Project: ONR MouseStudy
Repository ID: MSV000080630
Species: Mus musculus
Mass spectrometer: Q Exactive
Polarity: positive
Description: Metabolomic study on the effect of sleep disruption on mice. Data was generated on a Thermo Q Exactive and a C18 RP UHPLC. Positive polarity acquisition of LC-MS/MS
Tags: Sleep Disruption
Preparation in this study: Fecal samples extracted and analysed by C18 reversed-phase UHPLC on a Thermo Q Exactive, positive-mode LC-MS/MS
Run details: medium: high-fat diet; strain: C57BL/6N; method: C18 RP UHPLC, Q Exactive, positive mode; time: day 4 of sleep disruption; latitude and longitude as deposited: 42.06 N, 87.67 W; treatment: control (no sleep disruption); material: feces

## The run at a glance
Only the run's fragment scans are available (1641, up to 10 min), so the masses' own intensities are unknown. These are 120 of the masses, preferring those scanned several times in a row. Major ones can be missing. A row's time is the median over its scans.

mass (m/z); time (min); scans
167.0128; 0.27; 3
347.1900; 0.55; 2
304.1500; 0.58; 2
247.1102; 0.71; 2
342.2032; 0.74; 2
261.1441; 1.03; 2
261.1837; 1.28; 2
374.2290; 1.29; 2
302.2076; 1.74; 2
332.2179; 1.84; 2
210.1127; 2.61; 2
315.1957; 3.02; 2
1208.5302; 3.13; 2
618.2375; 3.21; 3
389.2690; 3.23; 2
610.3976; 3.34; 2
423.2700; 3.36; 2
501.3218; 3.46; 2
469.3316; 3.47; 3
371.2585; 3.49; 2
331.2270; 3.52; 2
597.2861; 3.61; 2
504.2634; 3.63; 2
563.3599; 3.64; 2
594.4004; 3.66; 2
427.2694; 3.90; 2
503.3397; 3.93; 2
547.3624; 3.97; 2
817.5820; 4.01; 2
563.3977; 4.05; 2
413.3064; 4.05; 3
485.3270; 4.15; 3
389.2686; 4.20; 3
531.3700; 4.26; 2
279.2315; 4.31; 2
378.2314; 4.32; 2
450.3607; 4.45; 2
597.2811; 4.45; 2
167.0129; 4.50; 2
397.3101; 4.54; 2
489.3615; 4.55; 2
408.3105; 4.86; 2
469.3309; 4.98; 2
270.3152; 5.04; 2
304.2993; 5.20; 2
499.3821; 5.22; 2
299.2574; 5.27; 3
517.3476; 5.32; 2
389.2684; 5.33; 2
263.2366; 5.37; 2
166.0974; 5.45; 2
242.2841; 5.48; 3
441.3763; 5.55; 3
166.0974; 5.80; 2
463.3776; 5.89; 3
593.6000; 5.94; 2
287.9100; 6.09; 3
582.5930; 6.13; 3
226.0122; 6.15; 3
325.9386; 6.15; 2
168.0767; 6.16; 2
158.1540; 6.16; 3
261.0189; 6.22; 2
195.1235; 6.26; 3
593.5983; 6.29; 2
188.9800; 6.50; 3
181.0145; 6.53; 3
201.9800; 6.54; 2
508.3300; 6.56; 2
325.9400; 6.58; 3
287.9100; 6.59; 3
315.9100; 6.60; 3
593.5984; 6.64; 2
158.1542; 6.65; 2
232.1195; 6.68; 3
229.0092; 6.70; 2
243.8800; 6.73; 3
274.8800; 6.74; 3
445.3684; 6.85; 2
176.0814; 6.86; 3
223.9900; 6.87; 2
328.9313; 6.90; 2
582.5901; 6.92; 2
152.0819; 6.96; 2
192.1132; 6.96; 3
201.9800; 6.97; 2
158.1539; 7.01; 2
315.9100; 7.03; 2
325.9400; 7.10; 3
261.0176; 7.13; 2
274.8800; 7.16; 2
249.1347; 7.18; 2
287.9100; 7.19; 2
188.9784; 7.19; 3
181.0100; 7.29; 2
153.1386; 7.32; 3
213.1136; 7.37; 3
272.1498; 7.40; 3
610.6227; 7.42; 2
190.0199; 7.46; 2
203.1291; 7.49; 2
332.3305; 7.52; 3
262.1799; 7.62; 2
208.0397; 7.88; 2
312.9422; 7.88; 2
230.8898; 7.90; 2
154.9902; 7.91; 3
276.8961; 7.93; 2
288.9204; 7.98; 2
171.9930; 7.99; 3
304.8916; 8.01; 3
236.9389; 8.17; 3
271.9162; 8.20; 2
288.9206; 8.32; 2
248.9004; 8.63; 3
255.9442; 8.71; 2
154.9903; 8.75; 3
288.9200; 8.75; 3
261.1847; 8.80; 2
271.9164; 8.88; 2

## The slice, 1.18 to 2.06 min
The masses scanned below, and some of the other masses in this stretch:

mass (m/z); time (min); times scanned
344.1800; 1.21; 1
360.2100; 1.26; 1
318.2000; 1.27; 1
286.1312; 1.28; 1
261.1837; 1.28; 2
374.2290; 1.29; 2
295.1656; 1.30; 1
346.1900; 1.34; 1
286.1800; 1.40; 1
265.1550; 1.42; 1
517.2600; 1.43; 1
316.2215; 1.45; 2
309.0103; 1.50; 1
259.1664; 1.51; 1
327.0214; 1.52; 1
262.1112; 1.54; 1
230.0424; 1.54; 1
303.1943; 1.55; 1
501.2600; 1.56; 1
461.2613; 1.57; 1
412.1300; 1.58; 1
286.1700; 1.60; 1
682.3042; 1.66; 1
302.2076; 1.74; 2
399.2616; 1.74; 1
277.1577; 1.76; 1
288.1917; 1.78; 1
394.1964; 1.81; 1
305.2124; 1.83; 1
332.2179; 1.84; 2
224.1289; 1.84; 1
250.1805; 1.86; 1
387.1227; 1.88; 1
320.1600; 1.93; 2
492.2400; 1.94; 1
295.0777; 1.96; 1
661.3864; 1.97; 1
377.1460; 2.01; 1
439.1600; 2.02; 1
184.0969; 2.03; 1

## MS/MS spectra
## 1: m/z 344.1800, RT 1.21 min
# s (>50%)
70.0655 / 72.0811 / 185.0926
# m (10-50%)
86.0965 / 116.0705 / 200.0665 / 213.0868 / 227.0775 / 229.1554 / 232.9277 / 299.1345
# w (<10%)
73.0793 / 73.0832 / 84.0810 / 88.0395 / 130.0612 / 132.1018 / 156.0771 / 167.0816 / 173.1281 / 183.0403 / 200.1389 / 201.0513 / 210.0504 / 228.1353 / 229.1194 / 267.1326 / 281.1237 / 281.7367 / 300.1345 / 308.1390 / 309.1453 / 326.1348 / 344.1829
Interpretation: C15H26N3O6+; most likely C15H25N3O6 as [M+H]+. No structure assigned.
Peaks:
  344.1829: C15H26N3O6+ (precursor)
  309.1453: C15H21N2O5+ loss of H2O + NH3
  267.1326: C13H19N2O4+ loss of C2H7NO2
  229.1554: C11H21N2O3+
  229.1194: C10H17N2O4+
  228.1353: C10H18N3O3+
  227.0775: C10H13NO5+•
  213.0868: C9H13N2O4+
  201.0513: C7H9N2O5+
  200.1389: C9H18N3O2+
  200.0665: C7H10N3O4+
  185.0926: C8H13N2O3+
  183.0403: C7H7N2O4+
  173.1281: C8H17N2O2+
  167.0816: C8H11N2O2+
  156.0771: C6H10N3O2+
  132.1018: C6H14NO2+
  130.0612: C4H8N3O2+
  116.0705: C5H10NO2+
  88.0395: C3H6NO2+
  86.0965: C5H12N+
  84.0810: C5H10N+
  72.0811: C4H10N+
  70.0655: C4H8N+

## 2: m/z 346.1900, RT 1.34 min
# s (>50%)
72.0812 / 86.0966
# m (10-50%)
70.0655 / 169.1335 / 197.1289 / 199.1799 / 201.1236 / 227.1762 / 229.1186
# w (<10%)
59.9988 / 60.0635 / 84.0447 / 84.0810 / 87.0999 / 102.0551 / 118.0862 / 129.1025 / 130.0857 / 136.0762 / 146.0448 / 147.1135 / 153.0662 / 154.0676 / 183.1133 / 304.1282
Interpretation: Small ions: 102.0551 C4H8NO2+, 86.0966 C5H12N+, 84.0447 C4H6NO+, 72.0812 C4H10N+, 70.0655 C4H8N+. Possible markers: 86.0966 (leucine or isoleucine immonium), 70.0655 (proline immonium). Formula: undetermined. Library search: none.

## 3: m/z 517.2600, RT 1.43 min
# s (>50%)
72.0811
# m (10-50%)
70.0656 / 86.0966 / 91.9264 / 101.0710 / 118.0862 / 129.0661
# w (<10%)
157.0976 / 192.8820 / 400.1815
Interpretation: Small ions: 118.0862 C5H12NO2+, 101.0710 C4H9N2O+, 86.0966 C5H12N+, 72.0811 C4H10N+, 70.0656 C4H8N+. Possible markers: 86.0966 (leucine or isoleucine immonium). Tentative formulas, best first: C20H41N2O13+ 0.22. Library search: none.

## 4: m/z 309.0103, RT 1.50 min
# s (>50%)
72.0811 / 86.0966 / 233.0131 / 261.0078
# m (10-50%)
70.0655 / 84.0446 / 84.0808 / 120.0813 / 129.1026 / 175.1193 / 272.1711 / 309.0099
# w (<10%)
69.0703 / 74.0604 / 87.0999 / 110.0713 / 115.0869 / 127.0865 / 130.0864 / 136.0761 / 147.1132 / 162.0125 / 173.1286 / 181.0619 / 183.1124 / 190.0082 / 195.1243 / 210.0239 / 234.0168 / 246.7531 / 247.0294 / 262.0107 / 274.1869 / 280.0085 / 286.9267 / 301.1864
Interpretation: Best ion formula, uncertain: C11H9N4O3S2+. Another ion of the same compound would help confirm this. Much of the strong signal is not assigned to this ion.

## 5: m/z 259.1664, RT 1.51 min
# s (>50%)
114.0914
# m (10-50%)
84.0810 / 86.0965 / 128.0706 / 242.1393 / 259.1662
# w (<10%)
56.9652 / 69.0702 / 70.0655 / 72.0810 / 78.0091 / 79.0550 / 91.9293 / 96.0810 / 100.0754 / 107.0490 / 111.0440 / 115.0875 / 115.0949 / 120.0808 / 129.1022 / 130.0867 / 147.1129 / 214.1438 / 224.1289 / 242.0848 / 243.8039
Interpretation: Ion formula C12H23N2O4+; adduct and structure open.
Peaks:
  259.1662: C12H23N2O4+ (precursor)
  242.1393: C12H20NO4+ loss of NH3
  214.1438: C11H20NO3+ loss of CH3NO
  147.1129: C6H15N2O2+
  129.1022: C6H13N2O+
  128.0706: C6H10NO2+
  120.0808: C8H10N+
  114.0914: C6H12NO+
  86.0965: C5H12N+
  84.0810: C5H10N+
  72.0810: C4H10N+
  70.0655: C4H8N+

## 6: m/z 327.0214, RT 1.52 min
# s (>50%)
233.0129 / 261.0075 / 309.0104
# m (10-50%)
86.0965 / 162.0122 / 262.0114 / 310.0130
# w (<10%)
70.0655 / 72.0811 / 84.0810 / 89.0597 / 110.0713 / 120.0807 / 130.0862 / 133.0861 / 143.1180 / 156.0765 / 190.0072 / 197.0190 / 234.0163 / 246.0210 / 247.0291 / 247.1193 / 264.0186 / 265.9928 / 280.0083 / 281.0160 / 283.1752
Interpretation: [M+H]+ of C11H10N4O4S2; best candidate, uncertain: Hirudonucleodisulfide b, CSc1c(C(O)CO)sc2nc3[nH]c(=O)[nH]c(=O)c3nc12.
Chance of each structure for C11H10N4O4S2 [M+H]+:
  0.68 Hirudonucleodisulfide b, CSc1c(C(O)CO)sc2nc3[nH]c(=O)[nH]c(=O)c3nc12
  0.32 none of these
Peaks:
  309.0104: C11H9N4O3S2+ loss of H2O
  233.0129: C9H5N4O2S+ loss of C2H6O2S
  162.0122: C7H4N3S+
  110.0713: C5H8N3+

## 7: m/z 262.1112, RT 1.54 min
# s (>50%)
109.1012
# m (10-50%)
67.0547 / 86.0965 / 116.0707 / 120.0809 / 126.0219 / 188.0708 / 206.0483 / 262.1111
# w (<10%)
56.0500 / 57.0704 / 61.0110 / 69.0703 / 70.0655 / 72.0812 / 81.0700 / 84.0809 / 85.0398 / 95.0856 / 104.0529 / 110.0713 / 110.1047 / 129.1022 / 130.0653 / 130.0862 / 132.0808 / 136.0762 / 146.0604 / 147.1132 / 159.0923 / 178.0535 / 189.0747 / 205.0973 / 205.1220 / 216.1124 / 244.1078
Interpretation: Ion formula C11H20NO4S+; adduct and structure open. A better scan would help confirm this.
Peaks:
  262.1111: C11H20NO4S+ (precursor)
  206.0483: C7H12NO4S+ loss of C4H8
  178.0535: C6H12NO3S+ loss of C5H8O
  146.0604: C9H8NO+
  132.0808: C9H10N+
  130.0862: C6H12NO2+
  130.0653: C9H8N+
  126.0219: C2H8NO3S+
  120.0809: C8H10N+
  116.0707: C5H10NO2+
  109.1012: C8H13+
  104.0529: C4H10NS+
  86.0965: C5H12N+
  84.0809: C5H10N+
  81.0700: C6H9+
  70.0655: C4H8N+
  69.0703: C5H9+
  67.0547: C5H7+
  57.0704: C4H9+
  56.0500: C3H6N+

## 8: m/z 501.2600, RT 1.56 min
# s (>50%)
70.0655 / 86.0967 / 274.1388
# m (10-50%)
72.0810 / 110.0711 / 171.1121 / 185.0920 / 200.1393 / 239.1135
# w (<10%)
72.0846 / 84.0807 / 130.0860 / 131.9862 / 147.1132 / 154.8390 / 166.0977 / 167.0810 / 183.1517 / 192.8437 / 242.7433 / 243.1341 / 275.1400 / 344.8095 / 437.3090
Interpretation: Small ions: 86.0967 C5H12N+, 84.0807 C5H10N+, 72.0810 C4H10N+, 70.0655 C4H8N+. Possible markers: 86.0967 (leucine or isoleucine immonium), 70.0655 (proline immonium). Formula: undetermined. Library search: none.

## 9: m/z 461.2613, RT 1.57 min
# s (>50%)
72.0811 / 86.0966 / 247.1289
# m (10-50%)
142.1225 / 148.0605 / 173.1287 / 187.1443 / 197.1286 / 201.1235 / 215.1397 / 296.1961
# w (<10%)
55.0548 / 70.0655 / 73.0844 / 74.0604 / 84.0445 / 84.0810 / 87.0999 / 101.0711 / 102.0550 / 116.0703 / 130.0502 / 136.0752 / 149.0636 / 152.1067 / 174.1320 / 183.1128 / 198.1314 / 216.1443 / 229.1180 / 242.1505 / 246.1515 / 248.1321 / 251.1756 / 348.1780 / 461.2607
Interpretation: C20H37N4O8+; most likely C20H36N4O8 as [M+H]+. No structure assigned. Likely class: Polypeptides.
Chance of each structure for C20H36N4O8 [M+H]+:
  0.07 CC(C)CC(N)C(=O)NC(C(=O)NC(C(=O)NC(CCC(=O)O)C(=O)O)C(C)C)C(C)O (in silico)
  0.04 CCC(C)C(N)C(=O)NC(C(=O)NC(C(=O)NC(CCC(=O)O)C(=O)O)C(C)C)C(C)O (in silico)
  0.89 none of these
Peaks:
  461.2607: C20H37N4O8+ (precursor)
  296.1961: C15H26N3O3+
  247.1289: C10H19N2O5+
  242.1505: C11H20N3O3+
  229.1180: C10H17N2O4+
  215.1397: C10H19N2O3+
  201.1235: C9H17N2O3+
  197.1286: C10H17N2O2+
  187.1443: C9H19N2O2+
  183.1128: C9H15N2O2+
  173.1287: C8H17N2O2+
  148.0605: C5H10NO4+
  142.1225: C8H16NO+
  86.0966: C5H12N+
  72.0811: C4H10N+

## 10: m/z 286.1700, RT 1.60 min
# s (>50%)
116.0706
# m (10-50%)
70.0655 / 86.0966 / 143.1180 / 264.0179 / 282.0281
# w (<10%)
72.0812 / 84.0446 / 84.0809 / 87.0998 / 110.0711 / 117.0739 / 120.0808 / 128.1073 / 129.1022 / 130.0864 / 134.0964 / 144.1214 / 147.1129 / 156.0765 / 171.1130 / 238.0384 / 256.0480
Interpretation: Small ions: 86.0966 C5H12N+, 84.0809 C5H10N+, 72.0812 C4H10N+, 70.0655 C4H8N+. Possible markers: 86.0966 (leucine or isoleucine immonium), 70.0655 (proline immonium). Formula: undetermined. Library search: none.

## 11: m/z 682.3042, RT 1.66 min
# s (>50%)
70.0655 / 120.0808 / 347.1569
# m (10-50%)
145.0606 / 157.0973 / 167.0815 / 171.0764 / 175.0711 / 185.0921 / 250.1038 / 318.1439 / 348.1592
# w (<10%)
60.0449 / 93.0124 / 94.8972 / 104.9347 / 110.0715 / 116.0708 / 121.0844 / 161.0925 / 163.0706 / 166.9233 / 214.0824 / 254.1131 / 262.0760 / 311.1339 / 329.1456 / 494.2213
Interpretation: C29H44N7O12+; most likely C29H43N7O12 as [M+H]+. No structure assigned.
Chance of each structure for C29H43N7O12 [M+H]+:
  0.14 CC(O)C(NC(=O)C(N)CO)C(=O)NC(Cc1ccccc1)C(=O)N1CCCC1C(=O)NC(CO)C(=O)NC(CO)C(=O)NCC(=O)O (in silico)
  0.03 CC(O)C(N)C(=O)NC(CO)C(=O)NC(Cc1ccccc1)C(=O)N1CCCC1C(=O)NC(CO)C(=O)NC(CO)C(=O)NCC(=O)O (in silico)
  0.83 none of these
Peaks:
  318.1439: C16H20N3O4+
  254.1131: C11H16N3O4+
  185.0921: C8H13N2O3+
  175.0711: C6H11N2O4+
  171.0764: C7H11N2O3+
  167.0815: C8H11N2O2+
  157.0973: C7H13N2O2+
  145.0606: C5H9N2O3+
  120.0808: C8H10N+
  116.0708: C5H10NO2+
  70.0655: C4H8N+
  60.0449: C2H6NO+

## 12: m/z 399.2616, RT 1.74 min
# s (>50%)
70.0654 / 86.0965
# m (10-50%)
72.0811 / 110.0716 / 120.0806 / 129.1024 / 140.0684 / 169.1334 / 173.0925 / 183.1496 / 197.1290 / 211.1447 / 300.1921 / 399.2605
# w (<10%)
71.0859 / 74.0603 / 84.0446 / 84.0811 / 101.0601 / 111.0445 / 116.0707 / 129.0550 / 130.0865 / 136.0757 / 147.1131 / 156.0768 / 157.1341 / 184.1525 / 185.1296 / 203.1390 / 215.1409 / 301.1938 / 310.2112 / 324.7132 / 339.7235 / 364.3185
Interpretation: C19H35N4O5+; most likely C19H34N4O5 as [M+H]+. No structure assigned.
Peaks:
  399.2605: C19H35N4O5+ (precursor)
  300.1921: C14H26N3O4+ loss of C5H9NO
  211.1447: C11H19N2O2+
  203.1390: C9H19N2O3+
  197.1290: C10H17N2O2+
  183.1496: C10H19N2O+
  173.0925: C7H13N2O3+
  169.1334: C9H17N2O+
  157.1341: C8H17N2O+
  140.0684: C5H8N4O+•
  136.0757: C8H10NO+
  130.0865: C6H12NO2+
  129.1024: C6H13N2O+
  129.0550: C6H9O3+
  120.0806: C8H10N+
  116.0707: C5H10NO2+
  110.0716: C5H8N3+
  86.0965: C5H12N+
  84.0811: C5H10N+
  84.0446: C4H6NO+
  72.0811: C4H10N+
  71.0859: C5H11+
  70.0654: C4H8N+

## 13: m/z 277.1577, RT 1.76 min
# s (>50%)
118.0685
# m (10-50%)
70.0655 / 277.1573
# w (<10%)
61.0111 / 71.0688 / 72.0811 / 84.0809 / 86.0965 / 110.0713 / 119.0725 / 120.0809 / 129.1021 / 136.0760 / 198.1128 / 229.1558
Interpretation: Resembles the [M+H]+ spectrum of Met-Leu (CSCCC(N)C(=O)NC(CC(C)C)C(=O)O, m/z 263.1424); the precursor differs by +CH2. That gives C12H24N2O3S ([M+H]+). Suggests one more CH2 (methylated form or homolog).
Peaks:
  277.1573: C12H25N2O3S+ (precursor)
  229.1558: C11H21N2O3+ loss of CH4S
  198.1128: C10H16NO3+
  120.0809: C8H10N+
  118.0685: C5H12NS+
  86.0965: C5H12N+
  84.0809: C5H10N+
  70.0655: C4H8N+
  61.0111: C2H5S+

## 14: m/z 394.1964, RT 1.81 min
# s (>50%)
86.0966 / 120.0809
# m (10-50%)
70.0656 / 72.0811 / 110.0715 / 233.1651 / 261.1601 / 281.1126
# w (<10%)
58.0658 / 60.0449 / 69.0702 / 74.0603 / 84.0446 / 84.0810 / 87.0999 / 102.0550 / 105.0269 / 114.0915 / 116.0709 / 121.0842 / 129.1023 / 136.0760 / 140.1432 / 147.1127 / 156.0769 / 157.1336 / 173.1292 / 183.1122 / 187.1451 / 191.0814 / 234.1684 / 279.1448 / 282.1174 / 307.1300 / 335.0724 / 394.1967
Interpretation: Tentatively Ile-Phe-Asp, CCC(C)C(N)C(=O)NC(Cc1ccccc1)C(=O)NC(CC(=O)O)C(=O)O or a related isomer (C19H27N3O6, [M+H]+).
Peaks:
  394.1967: C19H28N3O6+ (precursor)
  281.1126: C13H17N2O5+
  261.1601: C15H21N2O2+
  233.1651: C14H21N2O+
  129.1023: C6H13N2O+
  120.0809: C8H10N+
  116.0709: C5H10NO2+
  114.0915: C6H12NO+
  110.0715: C5H8N3+
  86.0966: C5H12N+
  84.0810: C5H10N+
  84.0446: C4H6NO+
  72.0811: C4H10N+
  70.0656: C4H8N+

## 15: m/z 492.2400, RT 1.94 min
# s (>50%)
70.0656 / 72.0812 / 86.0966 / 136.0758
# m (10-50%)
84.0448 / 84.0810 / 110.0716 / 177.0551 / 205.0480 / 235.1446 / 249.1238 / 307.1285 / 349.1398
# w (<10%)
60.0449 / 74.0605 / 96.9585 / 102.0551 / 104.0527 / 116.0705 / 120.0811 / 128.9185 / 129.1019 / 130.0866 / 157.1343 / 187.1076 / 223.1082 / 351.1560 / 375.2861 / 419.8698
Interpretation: Best ion formula, uncertain: C21H38N3O8S+. This spectrum alone may not be enough to confirm it.
Peaks:
  249.1238: C13H17N2O3+
  235.1446: C13H19N2O2+
  223.1082: C11H15N2O3+
  205.0480: C9H7N3O3+•
  187.1076: C8H15N2O3+
  177.0551: C10H9O3+
  157.1343: C8H17N2O+
  136.0758: C8H10NO+
  130.0866: C6H12NO2+
  129.1019: C6H13N2O+
  120.0811: C8H10N+
  116.0705: C5H10NO2+
  110.0716: C5H8N3+
  104.0527: C4H10NS+
  102.0551: C4H8NO2+
  96.9585: HO4S+
  86.0966: C5H12N+
  84.0810: C5H10N+
  84.0448: C4H6NO+
  74.0605: C3H8NO+
  72.0812: C4H10N+
  70.0656: C4H8N+
  60.0449: C2H6NO+

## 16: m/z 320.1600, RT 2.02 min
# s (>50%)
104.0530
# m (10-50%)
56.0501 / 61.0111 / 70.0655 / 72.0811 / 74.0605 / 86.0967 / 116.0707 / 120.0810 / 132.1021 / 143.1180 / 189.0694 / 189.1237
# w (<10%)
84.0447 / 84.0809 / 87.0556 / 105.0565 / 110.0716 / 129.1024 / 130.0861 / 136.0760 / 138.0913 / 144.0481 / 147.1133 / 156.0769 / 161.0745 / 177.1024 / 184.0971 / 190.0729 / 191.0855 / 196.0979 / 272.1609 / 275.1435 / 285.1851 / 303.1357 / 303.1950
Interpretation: Best ion formula, uncertain: C16H22N3O4+. Another ion of the same compound would help confirm this.
Peaks:
  191.0855: C15H11+
  189.1237: C8H17N2O3+
  189.0694: C15H9+
  177.1024: C10H13N2O+
  143.1180: C7H15N2O+
  132.1021: C6H14NO2+
  120.0810: C8H10N+
  116.0707: C5H10NO2+
  110.0716: C5H8N3+
  87.0556: C3H7N2O+
  86.0967: C5H12N+
  84.0809: C5H10N+
  84.0447: C4H6NO+
  74.0605: C3H8NO+
  72.0811: C4H10N+
  70.0655: C4H8N+
  56.0501: C3H6N+

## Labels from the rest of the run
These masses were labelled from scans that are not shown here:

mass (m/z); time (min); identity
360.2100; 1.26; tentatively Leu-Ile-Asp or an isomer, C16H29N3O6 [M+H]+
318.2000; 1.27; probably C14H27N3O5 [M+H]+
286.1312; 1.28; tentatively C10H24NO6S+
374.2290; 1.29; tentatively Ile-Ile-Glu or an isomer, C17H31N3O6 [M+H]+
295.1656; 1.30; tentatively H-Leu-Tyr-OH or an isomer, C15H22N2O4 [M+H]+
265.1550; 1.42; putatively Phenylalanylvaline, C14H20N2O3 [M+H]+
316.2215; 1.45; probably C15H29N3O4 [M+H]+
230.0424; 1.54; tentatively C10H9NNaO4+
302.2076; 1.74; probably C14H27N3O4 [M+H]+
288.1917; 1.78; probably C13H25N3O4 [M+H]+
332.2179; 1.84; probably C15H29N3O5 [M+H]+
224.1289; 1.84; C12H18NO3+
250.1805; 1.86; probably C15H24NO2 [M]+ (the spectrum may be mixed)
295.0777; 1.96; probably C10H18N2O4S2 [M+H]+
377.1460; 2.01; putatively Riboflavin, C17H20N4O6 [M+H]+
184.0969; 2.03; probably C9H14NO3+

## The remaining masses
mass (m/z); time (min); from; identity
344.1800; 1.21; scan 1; probably C15H25N3O6 [M+H]+
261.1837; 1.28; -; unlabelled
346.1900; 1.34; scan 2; unlabelled
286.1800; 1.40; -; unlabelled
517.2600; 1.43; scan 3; unlabelled
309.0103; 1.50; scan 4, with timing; probably [M+H-H2O]+ of the molecule that gives 327.0214 (tentatively Hirudonucleodisulfide b)
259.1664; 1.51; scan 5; C12H23N2O4+
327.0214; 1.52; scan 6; tentatively Hirudonucleodisulfide b, C11H10N4O4S2 [M+H]+
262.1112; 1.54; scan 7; probably C11H20NO4S+
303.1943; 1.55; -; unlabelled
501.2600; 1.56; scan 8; unlabelled
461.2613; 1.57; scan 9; probably C20H36N4O8 [M+H]+
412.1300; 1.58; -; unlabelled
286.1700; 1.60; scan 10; unlabelled
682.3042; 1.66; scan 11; probably C29H43N7O12 [M+H]+
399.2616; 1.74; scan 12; probably C19H34N4O5 [M+H]+
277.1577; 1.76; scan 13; probably C12H24N2O3S [M+H]+
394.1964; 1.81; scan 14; tentatively Ile-Phe-Asp or an isomer, C19H27N3O6 [M+H]+
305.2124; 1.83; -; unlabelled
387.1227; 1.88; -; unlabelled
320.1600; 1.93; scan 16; tentatively C16H22N3O4+
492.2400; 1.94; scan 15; tentatively C21H38N3O8S+
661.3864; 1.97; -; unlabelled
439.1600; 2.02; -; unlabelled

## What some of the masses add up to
- At 1.52 min, 2 masses probably come from one molecule, tentatively Hirudonucleodisulfide b (C11H10N4O4S2): 327.0214 [M+H]+ and 309.0103 [M+H-H2O]+.